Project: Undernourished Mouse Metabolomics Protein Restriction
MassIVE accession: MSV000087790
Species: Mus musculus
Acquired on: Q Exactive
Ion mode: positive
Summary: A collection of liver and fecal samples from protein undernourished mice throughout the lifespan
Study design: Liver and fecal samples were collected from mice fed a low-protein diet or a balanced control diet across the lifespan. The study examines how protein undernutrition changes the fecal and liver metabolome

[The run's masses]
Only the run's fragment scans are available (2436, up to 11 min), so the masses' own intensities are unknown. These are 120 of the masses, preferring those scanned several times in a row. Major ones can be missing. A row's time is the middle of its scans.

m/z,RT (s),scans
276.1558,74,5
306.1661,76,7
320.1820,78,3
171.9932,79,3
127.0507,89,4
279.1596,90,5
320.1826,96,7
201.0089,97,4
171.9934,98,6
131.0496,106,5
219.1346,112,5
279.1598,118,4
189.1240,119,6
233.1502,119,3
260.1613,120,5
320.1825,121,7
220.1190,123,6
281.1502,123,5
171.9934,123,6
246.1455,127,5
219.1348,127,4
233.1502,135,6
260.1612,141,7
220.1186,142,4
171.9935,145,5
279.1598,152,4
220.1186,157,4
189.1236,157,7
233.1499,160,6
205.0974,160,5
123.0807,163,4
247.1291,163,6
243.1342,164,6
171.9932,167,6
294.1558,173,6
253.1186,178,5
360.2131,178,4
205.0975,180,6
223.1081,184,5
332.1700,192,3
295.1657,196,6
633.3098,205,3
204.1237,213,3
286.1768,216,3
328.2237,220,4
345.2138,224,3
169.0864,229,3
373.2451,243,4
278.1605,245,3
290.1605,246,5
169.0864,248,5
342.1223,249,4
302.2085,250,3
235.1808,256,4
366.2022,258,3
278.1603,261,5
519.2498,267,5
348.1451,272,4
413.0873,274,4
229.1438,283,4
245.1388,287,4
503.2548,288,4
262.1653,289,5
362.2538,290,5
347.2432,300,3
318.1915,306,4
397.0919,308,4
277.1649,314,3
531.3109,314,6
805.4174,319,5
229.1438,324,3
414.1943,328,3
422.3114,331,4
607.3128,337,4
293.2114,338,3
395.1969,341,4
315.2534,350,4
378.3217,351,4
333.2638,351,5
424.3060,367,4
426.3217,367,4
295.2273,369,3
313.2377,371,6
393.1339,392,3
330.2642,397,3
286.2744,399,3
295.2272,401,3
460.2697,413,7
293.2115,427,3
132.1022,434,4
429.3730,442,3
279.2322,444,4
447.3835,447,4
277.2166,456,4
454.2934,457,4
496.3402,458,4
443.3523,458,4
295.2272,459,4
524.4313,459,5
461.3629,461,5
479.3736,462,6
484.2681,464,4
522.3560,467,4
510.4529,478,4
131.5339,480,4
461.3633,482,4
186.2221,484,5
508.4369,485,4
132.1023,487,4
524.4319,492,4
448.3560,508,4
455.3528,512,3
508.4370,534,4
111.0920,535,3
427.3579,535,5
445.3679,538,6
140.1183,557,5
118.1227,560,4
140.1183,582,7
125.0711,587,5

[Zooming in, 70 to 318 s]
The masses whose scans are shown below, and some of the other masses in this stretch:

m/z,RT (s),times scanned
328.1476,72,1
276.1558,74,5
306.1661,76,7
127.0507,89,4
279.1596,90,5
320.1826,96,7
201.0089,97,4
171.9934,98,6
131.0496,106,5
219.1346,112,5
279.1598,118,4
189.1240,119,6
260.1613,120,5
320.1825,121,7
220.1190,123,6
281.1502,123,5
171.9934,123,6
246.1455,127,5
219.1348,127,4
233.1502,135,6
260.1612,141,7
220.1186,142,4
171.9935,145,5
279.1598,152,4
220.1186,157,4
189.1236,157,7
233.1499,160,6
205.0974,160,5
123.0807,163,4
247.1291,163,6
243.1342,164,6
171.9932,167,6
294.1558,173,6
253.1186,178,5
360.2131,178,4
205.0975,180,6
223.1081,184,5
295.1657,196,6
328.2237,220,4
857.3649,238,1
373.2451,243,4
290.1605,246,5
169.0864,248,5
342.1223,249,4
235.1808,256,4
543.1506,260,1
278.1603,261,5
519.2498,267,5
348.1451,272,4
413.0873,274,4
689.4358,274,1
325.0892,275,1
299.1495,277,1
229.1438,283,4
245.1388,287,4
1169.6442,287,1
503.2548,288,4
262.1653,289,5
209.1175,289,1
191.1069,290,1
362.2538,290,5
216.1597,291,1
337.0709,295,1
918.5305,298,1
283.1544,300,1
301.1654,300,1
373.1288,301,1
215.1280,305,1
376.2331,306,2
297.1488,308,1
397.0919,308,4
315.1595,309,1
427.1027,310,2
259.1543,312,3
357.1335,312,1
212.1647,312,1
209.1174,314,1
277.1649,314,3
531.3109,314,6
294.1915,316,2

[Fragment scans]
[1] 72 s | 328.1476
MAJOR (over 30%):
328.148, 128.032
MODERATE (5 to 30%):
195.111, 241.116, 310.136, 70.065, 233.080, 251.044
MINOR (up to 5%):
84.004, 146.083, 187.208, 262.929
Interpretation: Ion formula probably C12H23N3NaO6+. This ion alone may not settle the call. Confidence 0.60.

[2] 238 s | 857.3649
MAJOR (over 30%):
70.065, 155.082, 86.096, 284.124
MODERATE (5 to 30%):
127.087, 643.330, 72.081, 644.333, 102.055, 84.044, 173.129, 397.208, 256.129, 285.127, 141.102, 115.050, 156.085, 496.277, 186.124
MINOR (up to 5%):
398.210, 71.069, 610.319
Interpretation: Small ions: 155.082 C7H11N2O2+, 127.087 C6H11N2O+, 86.096 C5H12N+, 72.081 C4H10N+, 70.065 C4H8N+. Often a marker: 86.096 (leucine or isoleucine immonium), 70.065 (proline immonium); isomers are possible.

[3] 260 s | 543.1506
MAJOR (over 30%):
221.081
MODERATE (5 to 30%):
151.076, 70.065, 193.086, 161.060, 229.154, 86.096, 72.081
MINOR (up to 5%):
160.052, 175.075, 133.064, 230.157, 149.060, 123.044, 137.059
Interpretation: Small ions: 151.076 C9H11O2+, 86.096 C5H12N+, 72.081 C4H10N+, 70.065 C4H8N+. Often a marker: 70.065 (proline immonium); isomers are possible.

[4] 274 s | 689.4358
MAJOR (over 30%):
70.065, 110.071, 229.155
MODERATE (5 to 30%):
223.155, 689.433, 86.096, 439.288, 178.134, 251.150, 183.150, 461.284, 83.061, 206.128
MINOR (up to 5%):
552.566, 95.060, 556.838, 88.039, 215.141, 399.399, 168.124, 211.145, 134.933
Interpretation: [M+H]+ of C34H56N8O7; a weak lead is CC(C)CC(N)C(=O)NC(Cc1cnc[nH]1)C(=O)NC(CC(C)C)C(=O)N1CCCC1C(=O)NC(CC(C)C)C(=O)N1CCCC1C(=O)O or something close to it. Confidence 0.56. Class: Polypeptides. A better scan would help confirm this.

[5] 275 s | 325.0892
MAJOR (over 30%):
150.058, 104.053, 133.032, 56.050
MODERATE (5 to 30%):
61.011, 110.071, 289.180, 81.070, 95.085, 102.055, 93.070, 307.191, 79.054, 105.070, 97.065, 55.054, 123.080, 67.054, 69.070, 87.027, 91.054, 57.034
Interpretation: Likely formula C11H20N2O5S2 ([M+H]+, ion C11H21N2O5S2+). Confidence 0.74. Class: Carboxylic acids and derivatives.

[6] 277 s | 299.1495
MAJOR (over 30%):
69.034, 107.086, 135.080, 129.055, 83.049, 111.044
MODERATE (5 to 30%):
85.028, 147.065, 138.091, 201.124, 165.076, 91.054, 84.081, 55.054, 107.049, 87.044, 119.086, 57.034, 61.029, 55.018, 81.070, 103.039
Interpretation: Neutral losses: C6H12O6 to 119.086. Small ions: 135.080 C9H11O+, 129.055 C6H9O3+, 107.086 C8H11+, 83.049 C5H7O+, 69.034 C4H5O+.

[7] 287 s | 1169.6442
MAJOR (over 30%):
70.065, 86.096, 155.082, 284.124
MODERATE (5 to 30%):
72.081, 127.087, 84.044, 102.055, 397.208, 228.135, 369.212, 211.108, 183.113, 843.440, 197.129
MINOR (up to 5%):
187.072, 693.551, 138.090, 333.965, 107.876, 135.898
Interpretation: Small ions: 155.082 C7H11N2O2+, 127.087 C6H11N2O+, 86.096 C5H12N+, 72.081 C4H10N+, 70.065 C4H8N+. Often a marker: 86.096 (leucine or isoleucine immonium), 70.065 (proline immonium); isomers are possible.

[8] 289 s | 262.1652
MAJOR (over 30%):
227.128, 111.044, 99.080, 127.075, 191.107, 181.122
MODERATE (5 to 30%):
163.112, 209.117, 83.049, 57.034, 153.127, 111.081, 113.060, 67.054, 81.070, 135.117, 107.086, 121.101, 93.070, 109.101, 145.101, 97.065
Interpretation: Level 3: C12H20O5 | [M+NH4]+ | 4-Oxododecanedioic acid or isomer | O=C(O)CCCCCCCC(=O)CCC(=O)O Lipid shorthand: FA 12:2;O3. (Keto acids and derivatives)

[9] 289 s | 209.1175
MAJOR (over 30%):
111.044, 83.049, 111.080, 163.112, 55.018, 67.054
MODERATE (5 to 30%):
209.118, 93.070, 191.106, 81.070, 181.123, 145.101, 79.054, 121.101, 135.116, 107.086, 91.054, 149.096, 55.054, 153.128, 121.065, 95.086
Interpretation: Appears at about the same time as scan 8, and together they fit one molecule, C12H20O5, as [M+NH4]+ there and [M+H-2H2O]+ here. So this ion is probably C12H17O3+.

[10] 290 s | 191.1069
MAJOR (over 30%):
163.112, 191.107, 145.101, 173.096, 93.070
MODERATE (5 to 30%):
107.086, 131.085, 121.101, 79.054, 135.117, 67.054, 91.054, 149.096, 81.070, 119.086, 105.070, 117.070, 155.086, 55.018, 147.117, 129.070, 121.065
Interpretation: The ion is C12H15O2+. Confidence 1.00.

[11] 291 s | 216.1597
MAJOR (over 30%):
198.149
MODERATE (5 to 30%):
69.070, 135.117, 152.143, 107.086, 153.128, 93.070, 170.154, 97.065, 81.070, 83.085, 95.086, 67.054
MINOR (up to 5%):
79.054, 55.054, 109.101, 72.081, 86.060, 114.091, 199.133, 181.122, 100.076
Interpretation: Likely formula C11H21NO3 ([M+H]+, ion C11H22NO3+). Confidence 0.97.
Structure candidates for C11H21NO3 [M+H]+, most likely first:
11-amino-11-oxoundecanoic acid, NC(=O)CCCCCCCCCC(=O)O (in silico) 0.19
11-amino-2-oxoundecanoic acid, NCCCCCCCCCC(=O)C(=O)O 0.03
none of these 0.78

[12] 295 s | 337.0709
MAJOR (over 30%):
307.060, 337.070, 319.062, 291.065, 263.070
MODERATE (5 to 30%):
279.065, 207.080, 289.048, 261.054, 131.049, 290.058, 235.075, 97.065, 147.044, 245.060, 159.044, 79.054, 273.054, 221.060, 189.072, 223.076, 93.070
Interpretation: The ion is C19H13O6+. Confidence 0.99.

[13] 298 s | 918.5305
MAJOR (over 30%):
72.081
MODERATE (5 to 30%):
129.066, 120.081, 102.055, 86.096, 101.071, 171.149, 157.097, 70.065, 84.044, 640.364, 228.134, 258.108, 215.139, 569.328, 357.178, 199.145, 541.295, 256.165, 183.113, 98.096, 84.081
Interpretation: Ion formula probably C44H72N9O12+. Confidence 0.52.

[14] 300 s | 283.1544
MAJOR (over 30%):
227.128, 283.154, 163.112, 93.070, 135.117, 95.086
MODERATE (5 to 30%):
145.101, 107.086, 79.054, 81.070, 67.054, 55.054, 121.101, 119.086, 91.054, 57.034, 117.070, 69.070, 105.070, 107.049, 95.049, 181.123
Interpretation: The ion is C15H23O5+. Confidence 1.00.

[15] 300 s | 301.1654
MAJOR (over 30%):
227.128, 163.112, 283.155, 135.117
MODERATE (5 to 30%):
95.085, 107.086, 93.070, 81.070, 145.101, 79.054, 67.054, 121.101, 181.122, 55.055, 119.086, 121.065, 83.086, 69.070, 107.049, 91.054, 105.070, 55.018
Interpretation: Likely formula C15H24O6 ([M+H]+, ion C15H25O6+). Confidence 0.74.

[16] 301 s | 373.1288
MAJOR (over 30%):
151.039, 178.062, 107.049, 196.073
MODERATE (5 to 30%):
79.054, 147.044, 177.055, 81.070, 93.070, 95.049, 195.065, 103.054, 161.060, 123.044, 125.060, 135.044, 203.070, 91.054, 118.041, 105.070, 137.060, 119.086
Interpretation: Ion formula probably C20H21O7+. Confidence 0.69.

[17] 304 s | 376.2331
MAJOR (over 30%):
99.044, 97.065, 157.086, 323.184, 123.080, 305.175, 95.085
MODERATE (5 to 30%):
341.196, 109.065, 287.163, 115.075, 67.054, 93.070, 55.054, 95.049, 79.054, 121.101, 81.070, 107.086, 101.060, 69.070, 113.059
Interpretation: Likely formula C18H30O7 ([M+NH4]+, ion C18H34NO7+). Confidence 0.97.

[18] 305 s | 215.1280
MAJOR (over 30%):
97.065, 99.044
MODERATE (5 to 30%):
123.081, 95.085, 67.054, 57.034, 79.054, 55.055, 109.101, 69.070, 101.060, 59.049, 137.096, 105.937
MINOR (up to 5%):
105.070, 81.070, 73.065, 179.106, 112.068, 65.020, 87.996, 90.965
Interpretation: Likely formula C11H18O4 ([M+H]+, ion C11H19O4+). Confidence 0.92.

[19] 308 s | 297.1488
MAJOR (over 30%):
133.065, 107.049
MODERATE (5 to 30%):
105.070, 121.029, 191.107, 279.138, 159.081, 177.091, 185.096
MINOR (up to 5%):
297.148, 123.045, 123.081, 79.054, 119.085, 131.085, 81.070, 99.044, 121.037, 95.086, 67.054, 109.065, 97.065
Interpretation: The ion is C19H21O3+. Confidence 1.00.

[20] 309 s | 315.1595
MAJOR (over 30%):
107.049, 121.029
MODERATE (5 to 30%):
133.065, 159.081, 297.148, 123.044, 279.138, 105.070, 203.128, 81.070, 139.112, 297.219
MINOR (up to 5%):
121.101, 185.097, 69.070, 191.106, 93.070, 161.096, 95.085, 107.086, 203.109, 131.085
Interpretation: The ion is C19H23O4+. Confidence 1.00.

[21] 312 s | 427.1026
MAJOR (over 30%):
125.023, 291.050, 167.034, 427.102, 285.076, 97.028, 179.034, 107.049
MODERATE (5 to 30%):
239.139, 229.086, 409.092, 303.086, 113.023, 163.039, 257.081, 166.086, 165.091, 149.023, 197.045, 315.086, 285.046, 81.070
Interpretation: Likely formula C22H18O9 ([M+H]+, ion C22H19O9+). Confidence 0.81.

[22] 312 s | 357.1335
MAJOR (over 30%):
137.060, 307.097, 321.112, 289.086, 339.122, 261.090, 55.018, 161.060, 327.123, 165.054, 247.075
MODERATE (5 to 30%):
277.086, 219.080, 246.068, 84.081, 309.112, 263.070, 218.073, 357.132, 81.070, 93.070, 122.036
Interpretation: Formula only (level 4): ion C20H21O6+; adduct uncertain.

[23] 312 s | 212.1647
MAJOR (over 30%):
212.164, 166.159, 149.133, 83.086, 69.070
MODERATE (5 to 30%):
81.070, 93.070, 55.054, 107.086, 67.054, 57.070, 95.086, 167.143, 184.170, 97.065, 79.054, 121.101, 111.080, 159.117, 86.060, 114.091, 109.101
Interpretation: The ion is C12H22NO2+. Confidence 1.00.

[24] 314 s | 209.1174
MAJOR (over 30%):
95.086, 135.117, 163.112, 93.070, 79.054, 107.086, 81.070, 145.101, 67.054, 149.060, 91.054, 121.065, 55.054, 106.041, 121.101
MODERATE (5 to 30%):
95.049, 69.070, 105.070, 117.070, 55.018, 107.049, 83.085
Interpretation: The ion is C12H17O3+. Confidence 1.00.

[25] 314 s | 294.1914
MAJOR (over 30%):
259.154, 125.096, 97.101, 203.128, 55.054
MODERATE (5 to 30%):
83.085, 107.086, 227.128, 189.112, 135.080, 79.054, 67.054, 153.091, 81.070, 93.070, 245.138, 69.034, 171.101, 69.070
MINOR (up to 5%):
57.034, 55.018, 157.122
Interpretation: Likely formula C13H24O6 ([M+NH4]+, ion C13H28NO6+). Confidence 1.00.
Structure candidates for C13H24O6 [M+NH4]+, most likely first:
9-O-(2,3-dihydroxypropyl) 1-O-methyl nonanedioate, COC(=O)CCCCCCCC(=O)OCC(O)CO (in silico) 0.09
COC(=O)CCCCCCCC(=O)OC(CO)CO (in silico) 0.03
none of these 0.88

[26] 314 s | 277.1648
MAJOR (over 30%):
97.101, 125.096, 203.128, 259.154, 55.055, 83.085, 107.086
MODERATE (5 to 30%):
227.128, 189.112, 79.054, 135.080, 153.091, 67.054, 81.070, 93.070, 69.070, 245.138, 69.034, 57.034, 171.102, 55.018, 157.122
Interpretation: Elutes with scan 25, and together they fit one molecule, C13H24O6, as [M+NH4]+ there and [M+H]+ here. The ion is then C13H25O6+.

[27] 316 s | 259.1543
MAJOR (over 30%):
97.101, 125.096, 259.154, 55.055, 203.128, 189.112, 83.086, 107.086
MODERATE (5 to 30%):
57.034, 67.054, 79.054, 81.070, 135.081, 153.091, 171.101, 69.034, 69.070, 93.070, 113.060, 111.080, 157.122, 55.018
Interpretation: Comes out with scan 25, and the two masses fit one molecule, C13H24O6, as [M+NH4]+ there and [M+H-H2O]+ here. That would make the ion C13H23O5+.

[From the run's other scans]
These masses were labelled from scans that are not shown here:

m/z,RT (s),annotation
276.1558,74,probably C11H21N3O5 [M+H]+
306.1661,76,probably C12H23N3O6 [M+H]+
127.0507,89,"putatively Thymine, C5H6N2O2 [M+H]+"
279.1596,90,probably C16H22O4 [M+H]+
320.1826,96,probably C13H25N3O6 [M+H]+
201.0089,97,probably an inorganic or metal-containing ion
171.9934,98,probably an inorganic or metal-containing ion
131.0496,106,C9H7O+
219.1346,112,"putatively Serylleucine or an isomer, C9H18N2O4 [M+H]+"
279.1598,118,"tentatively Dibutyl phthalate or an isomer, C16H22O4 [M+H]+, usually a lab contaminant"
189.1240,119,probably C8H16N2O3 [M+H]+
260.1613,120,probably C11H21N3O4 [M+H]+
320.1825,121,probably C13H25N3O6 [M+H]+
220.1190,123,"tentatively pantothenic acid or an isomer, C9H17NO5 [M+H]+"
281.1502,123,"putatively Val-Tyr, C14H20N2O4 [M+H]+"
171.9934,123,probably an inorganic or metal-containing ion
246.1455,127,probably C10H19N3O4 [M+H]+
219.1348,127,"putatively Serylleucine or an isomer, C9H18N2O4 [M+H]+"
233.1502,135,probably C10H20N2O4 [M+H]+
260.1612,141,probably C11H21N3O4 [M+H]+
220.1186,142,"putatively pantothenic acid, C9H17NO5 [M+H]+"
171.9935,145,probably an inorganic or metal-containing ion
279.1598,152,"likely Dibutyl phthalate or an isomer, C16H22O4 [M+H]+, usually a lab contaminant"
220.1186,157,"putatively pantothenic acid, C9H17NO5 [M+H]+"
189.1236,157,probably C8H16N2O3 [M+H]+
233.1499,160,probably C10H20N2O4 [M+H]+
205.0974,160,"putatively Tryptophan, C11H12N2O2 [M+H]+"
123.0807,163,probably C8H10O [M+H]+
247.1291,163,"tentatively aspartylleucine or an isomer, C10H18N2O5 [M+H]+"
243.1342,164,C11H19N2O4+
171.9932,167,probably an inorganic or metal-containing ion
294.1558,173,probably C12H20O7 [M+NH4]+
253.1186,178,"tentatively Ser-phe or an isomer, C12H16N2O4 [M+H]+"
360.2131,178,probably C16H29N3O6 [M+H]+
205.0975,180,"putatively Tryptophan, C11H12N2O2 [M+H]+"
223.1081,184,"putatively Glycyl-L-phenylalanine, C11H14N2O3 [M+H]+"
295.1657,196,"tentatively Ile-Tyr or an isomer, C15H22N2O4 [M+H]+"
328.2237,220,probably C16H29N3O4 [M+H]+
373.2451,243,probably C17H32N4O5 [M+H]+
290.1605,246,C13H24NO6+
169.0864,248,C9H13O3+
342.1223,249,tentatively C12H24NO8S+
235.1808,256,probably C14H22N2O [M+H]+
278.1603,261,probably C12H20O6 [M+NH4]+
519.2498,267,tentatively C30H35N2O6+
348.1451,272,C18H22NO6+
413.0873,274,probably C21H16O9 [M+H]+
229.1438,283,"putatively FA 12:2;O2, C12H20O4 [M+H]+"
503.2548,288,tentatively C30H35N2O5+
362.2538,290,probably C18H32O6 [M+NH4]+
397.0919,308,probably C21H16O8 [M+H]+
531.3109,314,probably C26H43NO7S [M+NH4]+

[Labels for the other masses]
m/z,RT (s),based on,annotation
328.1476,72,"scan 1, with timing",probably [M+Na]+ of the molecule that gives 306.1661 (C12H23N3O6)
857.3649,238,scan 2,not assigned
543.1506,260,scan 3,not assigned
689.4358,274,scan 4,"tentatively CC(C)CC(N)C(=O)NC(Cc1cnc[nH]1)C(=O)NC(CC(C)C)C(=O)N1CCCC1C(=O)NC(CC(C)C)C(=O)N1CCCC1C(=O)O or an isomer, C34H56N8O7 [M+H]+"
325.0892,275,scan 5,probably C11H20N2O5S2 [M+H]+
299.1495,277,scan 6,not assigned
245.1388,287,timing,probably [M+H]+ of the molecule that gives 262.1653 (tentatively 4-Oxododecanedioic acid or an isomer)
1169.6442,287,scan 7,not assigned
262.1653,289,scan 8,"tentatively 4-Oxododecanedioic acid or an isomer, C12H20O5 [M+NH4]+"
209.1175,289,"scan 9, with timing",probably [M+H-2H2O]+ of the molecule that gives 262.1653 (tentatively 4-Oxododecanedioic acid or an isomer)
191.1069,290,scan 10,C12H15O2+
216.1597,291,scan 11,probably C11H21NO3 [M+H]+
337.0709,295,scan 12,C19H13O6+
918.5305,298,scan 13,tentatively C44H72N9O12+
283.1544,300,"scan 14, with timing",probably [M+H-H2O]+ of the molecule that gives 301.1654 (C15H24O6)
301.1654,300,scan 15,probably C15H24O6 [M+H]+
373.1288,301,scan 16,tentatively C20H21O7+
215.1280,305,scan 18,probably C11H18O4 [M+H]+
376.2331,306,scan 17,probably C18H30O7 [M+NH4]+
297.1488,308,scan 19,C19H21O3+
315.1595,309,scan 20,C19H23O4+
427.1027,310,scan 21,probably C22H18O9 [M+H]+
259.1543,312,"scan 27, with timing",probably [M+H-H2O]+ of the molecule that gives 277.1649 (C13H24O6)
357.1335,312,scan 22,C20H21O6+
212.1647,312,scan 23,C12H22NO2+
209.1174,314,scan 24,C12H17O3+
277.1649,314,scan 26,probably C13H24O6 [M+H]+
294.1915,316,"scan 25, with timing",probably [M+NH4]+ of the molecule that gives 277.1649 (C13H24O6)

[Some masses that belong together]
- At 76 s, 2 masses probably come from one molecule, C12H23N3O6: 306.1661 [M+H]+ and 328.1476 [M+Na]+.
- At 289 s, 3 masses probably come from one molecule, tentatively 4-Oxododecanedioic acid or an isomer (C12H20O5): 262.1653 [M+NH4]+, 245.1388 [M+H]+ and 209.1175 [M+H-2H2O]+.
- At 300 s, 2 masses probably come from one molecule, C15H24O6: 301.1654 [M+H]+ and 283.1544 [M+H-H2O]+.
- At 314 s, 3 masses probably come from one molecule, C13H24O6: 277.1649 [M+H]+, 294.1915 [M+NH4]+ and 259.1543 [M+H-H2O]+.